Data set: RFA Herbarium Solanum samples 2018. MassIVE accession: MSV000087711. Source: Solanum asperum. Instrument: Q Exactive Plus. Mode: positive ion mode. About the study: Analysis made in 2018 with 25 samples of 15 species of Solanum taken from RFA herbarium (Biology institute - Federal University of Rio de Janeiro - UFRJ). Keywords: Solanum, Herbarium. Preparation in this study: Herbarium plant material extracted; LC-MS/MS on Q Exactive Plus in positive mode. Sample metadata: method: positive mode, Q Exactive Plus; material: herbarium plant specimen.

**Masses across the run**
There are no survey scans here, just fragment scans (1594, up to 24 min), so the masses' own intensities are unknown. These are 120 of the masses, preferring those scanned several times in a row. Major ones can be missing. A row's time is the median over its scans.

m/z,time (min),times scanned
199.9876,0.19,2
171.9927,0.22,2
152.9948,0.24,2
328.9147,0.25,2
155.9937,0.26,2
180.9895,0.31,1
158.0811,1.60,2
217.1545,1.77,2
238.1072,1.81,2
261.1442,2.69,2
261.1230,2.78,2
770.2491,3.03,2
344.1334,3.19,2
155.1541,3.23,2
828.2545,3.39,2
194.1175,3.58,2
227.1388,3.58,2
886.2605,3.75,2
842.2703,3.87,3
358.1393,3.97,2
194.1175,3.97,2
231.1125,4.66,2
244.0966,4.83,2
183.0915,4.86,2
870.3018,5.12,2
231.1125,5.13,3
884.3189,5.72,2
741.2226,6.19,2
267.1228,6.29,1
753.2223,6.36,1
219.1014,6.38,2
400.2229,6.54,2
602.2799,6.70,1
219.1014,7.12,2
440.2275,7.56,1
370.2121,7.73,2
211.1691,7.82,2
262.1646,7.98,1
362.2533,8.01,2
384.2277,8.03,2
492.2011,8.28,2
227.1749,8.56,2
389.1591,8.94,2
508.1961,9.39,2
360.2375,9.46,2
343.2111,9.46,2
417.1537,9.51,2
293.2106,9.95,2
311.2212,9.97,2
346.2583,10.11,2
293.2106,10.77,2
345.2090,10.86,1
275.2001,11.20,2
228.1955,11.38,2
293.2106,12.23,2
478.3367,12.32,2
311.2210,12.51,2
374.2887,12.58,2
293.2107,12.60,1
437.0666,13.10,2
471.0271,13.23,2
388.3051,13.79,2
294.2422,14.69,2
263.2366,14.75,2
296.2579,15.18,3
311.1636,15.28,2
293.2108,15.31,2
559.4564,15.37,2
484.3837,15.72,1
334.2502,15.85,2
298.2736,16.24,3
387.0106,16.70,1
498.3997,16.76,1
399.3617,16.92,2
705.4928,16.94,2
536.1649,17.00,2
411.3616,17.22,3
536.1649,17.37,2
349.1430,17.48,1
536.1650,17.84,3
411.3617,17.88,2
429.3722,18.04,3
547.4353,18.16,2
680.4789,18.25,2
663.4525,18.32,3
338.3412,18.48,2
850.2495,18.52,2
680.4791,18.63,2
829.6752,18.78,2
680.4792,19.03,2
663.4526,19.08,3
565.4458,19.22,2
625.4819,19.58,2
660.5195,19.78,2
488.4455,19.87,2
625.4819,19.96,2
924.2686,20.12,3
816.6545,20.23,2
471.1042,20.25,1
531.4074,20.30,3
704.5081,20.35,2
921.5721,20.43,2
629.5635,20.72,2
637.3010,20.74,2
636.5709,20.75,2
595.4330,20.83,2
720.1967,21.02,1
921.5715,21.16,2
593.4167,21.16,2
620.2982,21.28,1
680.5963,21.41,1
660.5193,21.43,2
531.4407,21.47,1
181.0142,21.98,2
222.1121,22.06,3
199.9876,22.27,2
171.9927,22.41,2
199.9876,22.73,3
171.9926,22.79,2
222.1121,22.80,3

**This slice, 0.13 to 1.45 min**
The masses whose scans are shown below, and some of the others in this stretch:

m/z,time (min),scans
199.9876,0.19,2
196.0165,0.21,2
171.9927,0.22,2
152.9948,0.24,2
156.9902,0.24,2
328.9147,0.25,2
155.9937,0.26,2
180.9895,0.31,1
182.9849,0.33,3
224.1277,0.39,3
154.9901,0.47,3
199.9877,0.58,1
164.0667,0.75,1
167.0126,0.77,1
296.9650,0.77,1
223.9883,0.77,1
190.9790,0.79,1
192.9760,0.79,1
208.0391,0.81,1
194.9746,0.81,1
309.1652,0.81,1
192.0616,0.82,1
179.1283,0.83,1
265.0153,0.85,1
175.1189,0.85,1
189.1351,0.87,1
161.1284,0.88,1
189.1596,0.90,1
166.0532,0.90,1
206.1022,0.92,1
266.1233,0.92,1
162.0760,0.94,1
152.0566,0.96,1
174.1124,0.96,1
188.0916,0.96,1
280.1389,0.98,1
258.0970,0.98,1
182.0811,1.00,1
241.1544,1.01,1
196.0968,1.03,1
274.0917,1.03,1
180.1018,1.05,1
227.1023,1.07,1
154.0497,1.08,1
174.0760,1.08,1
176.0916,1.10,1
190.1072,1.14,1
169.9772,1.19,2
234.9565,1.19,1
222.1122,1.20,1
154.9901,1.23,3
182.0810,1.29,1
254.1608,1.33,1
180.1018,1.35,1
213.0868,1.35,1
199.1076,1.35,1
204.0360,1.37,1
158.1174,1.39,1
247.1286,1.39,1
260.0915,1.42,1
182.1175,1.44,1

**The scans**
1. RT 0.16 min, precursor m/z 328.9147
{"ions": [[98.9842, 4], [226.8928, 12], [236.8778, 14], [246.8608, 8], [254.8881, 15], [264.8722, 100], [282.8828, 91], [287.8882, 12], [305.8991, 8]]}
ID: Reads as inorganic or metal-containing ion.

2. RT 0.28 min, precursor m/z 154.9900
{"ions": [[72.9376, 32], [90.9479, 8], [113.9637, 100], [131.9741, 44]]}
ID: Reads as inorganic or metal-containing ion.

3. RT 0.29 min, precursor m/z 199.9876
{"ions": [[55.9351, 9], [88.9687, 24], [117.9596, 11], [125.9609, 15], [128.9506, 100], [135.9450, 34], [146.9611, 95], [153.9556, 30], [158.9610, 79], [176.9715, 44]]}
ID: Reads as inorganic or metal-containing ion.

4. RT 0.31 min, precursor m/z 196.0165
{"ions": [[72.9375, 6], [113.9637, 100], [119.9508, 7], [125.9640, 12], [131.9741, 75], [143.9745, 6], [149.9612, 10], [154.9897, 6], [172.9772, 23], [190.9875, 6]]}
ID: Reads as inorganic or metal-containing ion.

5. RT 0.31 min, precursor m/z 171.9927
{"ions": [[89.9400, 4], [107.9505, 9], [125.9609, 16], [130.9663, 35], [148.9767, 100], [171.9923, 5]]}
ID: Reads as inorganic or metal-containing ion.

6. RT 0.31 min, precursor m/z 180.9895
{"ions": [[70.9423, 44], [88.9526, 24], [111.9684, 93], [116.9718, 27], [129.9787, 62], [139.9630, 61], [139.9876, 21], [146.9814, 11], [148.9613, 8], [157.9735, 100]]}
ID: Reads as inorganic or metal-containing ion.

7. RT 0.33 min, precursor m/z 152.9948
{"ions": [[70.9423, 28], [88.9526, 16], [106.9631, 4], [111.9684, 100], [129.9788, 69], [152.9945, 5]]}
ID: Reads as inorganic or metal-containing ion.

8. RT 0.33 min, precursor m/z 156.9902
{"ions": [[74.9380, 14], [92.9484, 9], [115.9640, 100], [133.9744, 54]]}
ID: Reads as inorganic or metal-containing ion.

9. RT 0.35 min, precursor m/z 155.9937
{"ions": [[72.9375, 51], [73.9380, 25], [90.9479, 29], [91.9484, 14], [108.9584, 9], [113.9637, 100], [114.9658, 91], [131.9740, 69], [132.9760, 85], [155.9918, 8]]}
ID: Reads as inorganic or metal-containing ion.

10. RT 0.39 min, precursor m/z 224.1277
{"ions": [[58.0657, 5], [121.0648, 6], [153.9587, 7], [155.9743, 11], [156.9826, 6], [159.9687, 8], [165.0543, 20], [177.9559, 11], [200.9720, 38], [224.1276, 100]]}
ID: Best ion formula, uncertain: C12H18NO3+.

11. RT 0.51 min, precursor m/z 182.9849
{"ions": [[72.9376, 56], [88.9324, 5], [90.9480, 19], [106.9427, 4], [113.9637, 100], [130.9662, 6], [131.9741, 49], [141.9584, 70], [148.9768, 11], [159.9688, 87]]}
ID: Reads as inorganic or metal-containing ion.

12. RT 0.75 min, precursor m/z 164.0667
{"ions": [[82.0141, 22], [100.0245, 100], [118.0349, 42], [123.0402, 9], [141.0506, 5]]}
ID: Reads as magnesium adduct ion (MgC6H10N3O+).

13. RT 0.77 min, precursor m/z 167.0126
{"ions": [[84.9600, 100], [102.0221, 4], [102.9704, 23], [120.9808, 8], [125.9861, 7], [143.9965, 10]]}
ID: Reads as inorganic or metal-containing ion.

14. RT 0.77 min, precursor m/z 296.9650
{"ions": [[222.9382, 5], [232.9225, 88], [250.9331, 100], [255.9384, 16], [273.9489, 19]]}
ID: Reads as inorganic or metal-containing ion.

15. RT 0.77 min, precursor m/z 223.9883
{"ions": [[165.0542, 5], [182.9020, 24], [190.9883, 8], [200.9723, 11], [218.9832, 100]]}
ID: Reads as inorganic or metal-containing ion.

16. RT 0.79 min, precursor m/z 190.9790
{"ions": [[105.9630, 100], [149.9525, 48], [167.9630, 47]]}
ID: Reads as inorganic or metal-containing ion.

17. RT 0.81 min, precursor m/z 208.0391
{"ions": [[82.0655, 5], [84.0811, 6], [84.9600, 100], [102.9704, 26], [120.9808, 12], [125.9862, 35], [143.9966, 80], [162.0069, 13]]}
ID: Reads as calcium adduct ion (CaC7H10N3O2+).

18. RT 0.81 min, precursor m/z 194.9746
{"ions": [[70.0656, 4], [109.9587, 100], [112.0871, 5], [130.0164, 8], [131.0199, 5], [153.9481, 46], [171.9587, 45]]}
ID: Reads as inorganic or metal-containing ion.

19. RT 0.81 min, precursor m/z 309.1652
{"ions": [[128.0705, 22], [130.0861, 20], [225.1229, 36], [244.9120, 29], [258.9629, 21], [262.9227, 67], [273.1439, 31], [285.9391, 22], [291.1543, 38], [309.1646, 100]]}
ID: Composition C12H25N2O7+; not identified further.

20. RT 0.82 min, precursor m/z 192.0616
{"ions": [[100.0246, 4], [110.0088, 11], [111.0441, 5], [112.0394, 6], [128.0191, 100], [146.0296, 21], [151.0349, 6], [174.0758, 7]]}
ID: Fragments with one fitting formula: 112.0394 C5H6NO2+, 111.0441 C6H7O2+.

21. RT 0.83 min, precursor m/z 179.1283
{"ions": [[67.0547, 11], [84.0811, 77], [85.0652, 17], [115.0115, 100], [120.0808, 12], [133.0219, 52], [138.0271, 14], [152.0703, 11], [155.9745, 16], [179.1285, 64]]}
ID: Best ion formula, uncertain: C9H15N4+. The call may need more than this one scan. Some main peaks are unassigned, so the spectrum may be mixed.

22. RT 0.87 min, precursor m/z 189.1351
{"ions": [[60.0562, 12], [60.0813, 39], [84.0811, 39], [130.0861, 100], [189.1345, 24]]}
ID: Tentatively Targinine, CNC(=N)NCCCC(N)C(=O)O (C7H16N4O2, [M+H]+). Likely class: Carboxylic acids and derivatives.
Possible structures for C7H16N4O2 [M+H]+ (probability):
  Targinine, CNC(=N)NCCCC(N)C(=O)O (0.52)
  Homoarginine, N=C(N)NCCCCC(N)C(=O)O (0.06)
  N(5)-methyl-arginine, CN(CCCC(N)C(=O)O)C(=N)N (0.05)
  something else (0.37)
Annotated peaks:
  189.1345 = precursor
  130.0861 = C6H12NO2+ (CH5N3 lost)
  84.0811 = C5H10N+
  60.0813 = C3H10N+

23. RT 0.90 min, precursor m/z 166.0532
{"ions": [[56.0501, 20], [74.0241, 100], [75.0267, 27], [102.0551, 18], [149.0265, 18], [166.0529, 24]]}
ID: Likely Methionine sulfoxide, C[S+]([O-])CCC(N)C(=O)O (C5H11NO3S, [M+H]+). Likely class: Carboxylic acids and derivatives.
Possible structures for C5H11NO3S [M+H]+ (probability):
  Methionine sulfoxide, C[S+]([O-])CCC(N)C(=O)O (0.86)
  something else (0.14)
Annotated peaks:
  166.0529 = precursor
  149.0265 = C5H9O3S+ (NH3 lost)
  102.0551 = C4H8NO2+ from *CCC(N)C(=O)O
  74.0241 = C2H4NO2+ (C3H8OS lost)
  56.0501 = C3H6N+

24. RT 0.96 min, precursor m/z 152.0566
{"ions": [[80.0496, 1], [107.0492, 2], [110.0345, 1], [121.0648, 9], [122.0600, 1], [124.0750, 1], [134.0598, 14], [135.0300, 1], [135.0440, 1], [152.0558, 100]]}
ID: Best ion formula, uncertain: C5H6N5O+.

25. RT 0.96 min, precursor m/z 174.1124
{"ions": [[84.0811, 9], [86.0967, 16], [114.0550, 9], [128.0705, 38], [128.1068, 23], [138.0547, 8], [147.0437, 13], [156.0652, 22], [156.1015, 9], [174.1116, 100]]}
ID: C8H16NO3+; most likely C8H15NO3 as [M+H]+. No structure assigned. Likely class: Carboxylic acids and derivatives.
Annotated peaks:
  174.1116 = precursor
  156.1015 = C8H14NO2+ (H2O lost)
  128.1068 = C7H14NO+ (CH2O2 lost)
  128.0705 = C6H10NO2+ (C2H6O lost)
  114.0550 = C5H8NO2+ (C3H8O lost)
  86.0967 = C5H12N+ (C3H4O3 lost)
  84.0811 = C5H10N+ (C3H6O3 lost)

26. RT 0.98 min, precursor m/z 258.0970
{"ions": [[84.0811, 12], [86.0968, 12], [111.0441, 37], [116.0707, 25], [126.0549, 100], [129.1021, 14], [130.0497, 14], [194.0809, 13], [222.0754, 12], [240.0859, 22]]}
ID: Tentatively O=C(O)CCC(NCc1ccc(CO)o1)C(=O)O (C11H15NO6, [M+H]+).
Possible structures for C11H15NO6 [M+H]+ (probability):
  O=C(O)CCC(NCc1ccc(CO)o1)C(=O)O (0.55)
  Cc1c(O)c(=O)ccn1C1OC(CO)C(O)C1O (0.11)
  O=C(O)C1=CN(C2OC(CO)C(O)C2O)C=CC1 (in silico) (0.04)
  something else (0.30)
Annotated peaks:
  240.0859 = C11H14NO5+ (H2O lost)
  222.0754 = C11H12NO4+ (2 H2O lost)
  194.0809 = C10H12NO3+ (CH2O2 + H2O lost)
  130.0497 = C5H8NO3+
  126.0549 = C6H8NO2+
  116.0707 = C5H10NO2+
  111.0441 = C6H7O2+
  86.0968 = C5H12N+
  84.0811 = C5H10N+

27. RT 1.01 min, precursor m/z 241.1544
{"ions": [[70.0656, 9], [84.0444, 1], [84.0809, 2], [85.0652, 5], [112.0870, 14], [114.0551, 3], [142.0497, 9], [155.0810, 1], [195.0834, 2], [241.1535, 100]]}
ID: Best ion formula, uncertain: C12H21N2O3+. This scan alone may not settle the call.
Annotated peaks:
  241.1535 = precursor
  155.0810 = C7H11N2O2+ (C5H10O lost)
  142.0497 = C6H8NO3+ (C6H13N lost)
  114.0551 = C5H8NO2+
  85.0652 = C5H9O+
  84.0809 = C5H10N+
  84.0444 = C4H6NO+
  70.0656 = C4H8N+

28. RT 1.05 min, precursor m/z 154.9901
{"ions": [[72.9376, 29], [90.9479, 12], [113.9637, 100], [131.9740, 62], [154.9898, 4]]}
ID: Reads as inorganic or metal-containing ion.

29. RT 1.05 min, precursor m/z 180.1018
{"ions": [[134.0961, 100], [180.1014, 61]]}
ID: Tentatively N-Methylphenylalanine, CNC(Cc1ccccc1)C(=O)O or a related isomer (C10H13NO2, [M+H]+). Likely class: Carboxylic acids and derivatives.
Possible structures for C10H13NO2 [M+H]+ (probability):
  N-Methylphenylalanine, CNC(Cc1ccccc1)C(=O)O (0.42)
  something else (0.58)
Annotated peaks:
  180.1014 = precursor
  134.0961 = C9H12N+ (CH2O2 lost)

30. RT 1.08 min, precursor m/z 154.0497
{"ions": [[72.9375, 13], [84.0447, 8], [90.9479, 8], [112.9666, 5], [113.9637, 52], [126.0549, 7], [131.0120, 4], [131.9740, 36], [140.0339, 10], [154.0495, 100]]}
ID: Reads as inorganic or metal-containing ion.

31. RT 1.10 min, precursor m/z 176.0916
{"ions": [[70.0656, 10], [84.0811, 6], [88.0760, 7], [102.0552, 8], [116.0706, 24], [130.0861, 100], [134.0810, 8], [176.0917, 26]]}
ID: C7H14NO4+; most likely C7H13NO4 as [M+H]+. No structure assigned. Likely class: Carboxylic acids and derivatives.
Possible structures for C7H13NO4 [M+H]+ (probability):
  2-(dimethylamino)pentanedioic acid, CN(C)C(CCC(=O)O)C(=O)O (0.18)
  2-(ethylamino)pentanedioic acid, CCNC(CCC(=O)O)C(=O)O (0.03)
  something else (0.79)
Annotated peaks:
  176.0917 = precursor
  134.0810 = C5H12NO3+ (C2H2O lost)
  130.0861 = C6H12NO2+ (CH2O2 lost)
  116.0706 = C5H10NO2+ (C2H4O2 lost)
  102.0552 = C4H8NO2+ (C3H6O2 lost)
  88.0760 = C4H10NO+ (C3H4O3 lost)
  84.0811 = C5H10N+ (C2H4O4 lost)
  70.0656 = C4H8N+

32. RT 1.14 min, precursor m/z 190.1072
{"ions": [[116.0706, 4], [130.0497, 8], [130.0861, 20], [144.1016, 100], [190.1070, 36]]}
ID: Composition C8H16NO4+; not identified further. Likely class: Carboxylic acids and derivatives.
Annotated peaks:
  190.1070 = precursor
  144.1016 = C7H14NO2+ (CH2O2 lost)
  130.0861 = C6H12NO2+ (C2H4O2 lost)
  130.0497 = C5H8NO3+ (C3H8O lost)
  116.0706 = C5H10NO2+ (C3H6O2 lost)

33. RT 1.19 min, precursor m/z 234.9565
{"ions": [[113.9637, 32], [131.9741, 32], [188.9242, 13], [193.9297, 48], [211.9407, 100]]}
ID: Reads as inorganic or metal-containing ion.

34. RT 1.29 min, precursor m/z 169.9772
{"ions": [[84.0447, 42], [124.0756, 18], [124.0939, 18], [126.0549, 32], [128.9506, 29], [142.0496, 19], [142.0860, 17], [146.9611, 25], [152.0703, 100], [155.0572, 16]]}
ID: Reads as inorganic or metal-containing ion. This scan alone may not settle the call.

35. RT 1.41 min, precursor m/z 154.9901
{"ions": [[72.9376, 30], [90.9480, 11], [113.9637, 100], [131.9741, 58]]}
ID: Reads as inorganic or metal-containing ion.

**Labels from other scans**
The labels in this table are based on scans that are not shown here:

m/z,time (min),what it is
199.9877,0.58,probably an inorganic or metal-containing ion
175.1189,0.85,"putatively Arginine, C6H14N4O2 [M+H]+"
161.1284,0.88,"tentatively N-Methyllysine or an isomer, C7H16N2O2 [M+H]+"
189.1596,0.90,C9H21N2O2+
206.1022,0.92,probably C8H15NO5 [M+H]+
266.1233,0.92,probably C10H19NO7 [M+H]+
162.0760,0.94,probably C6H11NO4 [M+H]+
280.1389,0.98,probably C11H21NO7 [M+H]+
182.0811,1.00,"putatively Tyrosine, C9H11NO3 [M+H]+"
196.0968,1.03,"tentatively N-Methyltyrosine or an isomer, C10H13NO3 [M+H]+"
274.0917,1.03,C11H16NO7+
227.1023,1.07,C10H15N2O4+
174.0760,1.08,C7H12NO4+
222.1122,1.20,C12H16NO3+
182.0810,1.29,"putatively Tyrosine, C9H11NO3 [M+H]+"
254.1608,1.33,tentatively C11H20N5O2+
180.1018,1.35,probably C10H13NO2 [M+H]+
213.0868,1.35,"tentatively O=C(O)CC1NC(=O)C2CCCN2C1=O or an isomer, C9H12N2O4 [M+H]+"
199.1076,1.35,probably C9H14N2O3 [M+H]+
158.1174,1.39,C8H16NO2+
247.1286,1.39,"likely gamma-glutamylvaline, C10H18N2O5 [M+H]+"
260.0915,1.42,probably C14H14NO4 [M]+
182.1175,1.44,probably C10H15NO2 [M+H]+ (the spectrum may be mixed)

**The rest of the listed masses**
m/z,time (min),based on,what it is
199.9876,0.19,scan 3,probably an inorganic or metal-containing ion
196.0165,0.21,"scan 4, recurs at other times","probably an inorganic or metal-containing ion (perhaps background, or a peak's tail)"
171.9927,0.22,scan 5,probably an inorganic or metal-containing ion
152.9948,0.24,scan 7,probably an inorganic or metal-containing ion
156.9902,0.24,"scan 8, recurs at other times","probably an inorganic or metal-containing ion (perhaps background, or a peak's tail)"
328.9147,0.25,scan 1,probably an inorganic or metal-containing ion
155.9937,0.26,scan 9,probably an inorganic or metal-containing ion
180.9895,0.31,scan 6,probably an inorganic or metal-containing ion
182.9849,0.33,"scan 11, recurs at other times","probably an inorganic or metal-containing ion (perhaps background, or a peak's tail)"
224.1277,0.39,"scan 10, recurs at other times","tentatively C12H18NO3+ (perhaps background, or a peak's tail)"
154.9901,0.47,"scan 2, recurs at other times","probably an inorganic or metal-containing ion (perhaps background, or a peak's tail)"
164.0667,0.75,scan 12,probably a magnesium adduct ion
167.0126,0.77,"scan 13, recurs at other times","probably an inorganic or metal-containing ion (perhaps background, or a peak's tail)"
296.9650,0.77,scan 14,probably an inorganic or metal-containing ion
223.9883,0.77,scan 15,probably an inorganic or metal-containing ion
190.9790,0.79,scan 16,probably an inorganic or metal-containing ion
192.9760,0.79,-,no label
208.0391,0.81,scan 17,probably a calcium adduct ion
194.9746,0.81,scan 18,probably an inorganic or metal-containing ion
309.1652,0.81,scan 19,probably C12H25N2O7+
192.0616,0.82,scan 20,no label
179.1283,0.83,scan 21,tentatively C9H15N4+ (the spectrum may be mixed)
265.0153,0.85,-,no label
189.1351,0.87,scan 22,"tentatively Targinine, C7H16N4O2 [M+H]+"
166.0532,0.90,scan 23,"likely Methionine sulfoxide, C5H11NO3S [M+H]+"
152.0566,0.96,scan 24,tentatively C5H6N5O+
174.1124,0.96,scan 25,probably C8H15NO3 [M+H]+
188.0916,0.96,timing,probably [M+H-H2O]+ of the molecule that gives 206.1022 (C8H15NO5)
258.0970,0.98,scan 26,"tentatively O=C(O)CCC(NCc1ccc(CO)o1)C(=O)O, C11H15NO6 [M+H]+"
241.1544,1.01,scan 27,tentatively C12H21N2O3+
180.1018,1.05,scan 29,"tentatively N-Methylphenylalanine or an isomer, C10H13NO2 [M+H]+"
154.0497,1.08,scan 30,probably an inorganic or metal-containing ion
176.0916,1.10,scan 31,probably C7H13NO4 [M+H]+
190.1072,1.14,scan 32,C8H16NO4+
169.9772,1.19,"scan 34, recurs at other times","probably an inorganic or metal-containing ion (perhaps background, or a peak's tail)"
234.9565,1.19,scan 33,probably an inorganic or metal-containing ion
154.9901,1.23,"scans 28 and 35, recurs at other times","probably an inorganic or metal-containing ion (perhaps background, or a peak's tail)"
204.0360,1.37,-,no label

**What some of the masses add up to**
- At 0.92 min, 2 masses probably come from one molecule, C8H15NO5: 206.1022 [M+H]+ and 188.0916 [M+H-H2O]+.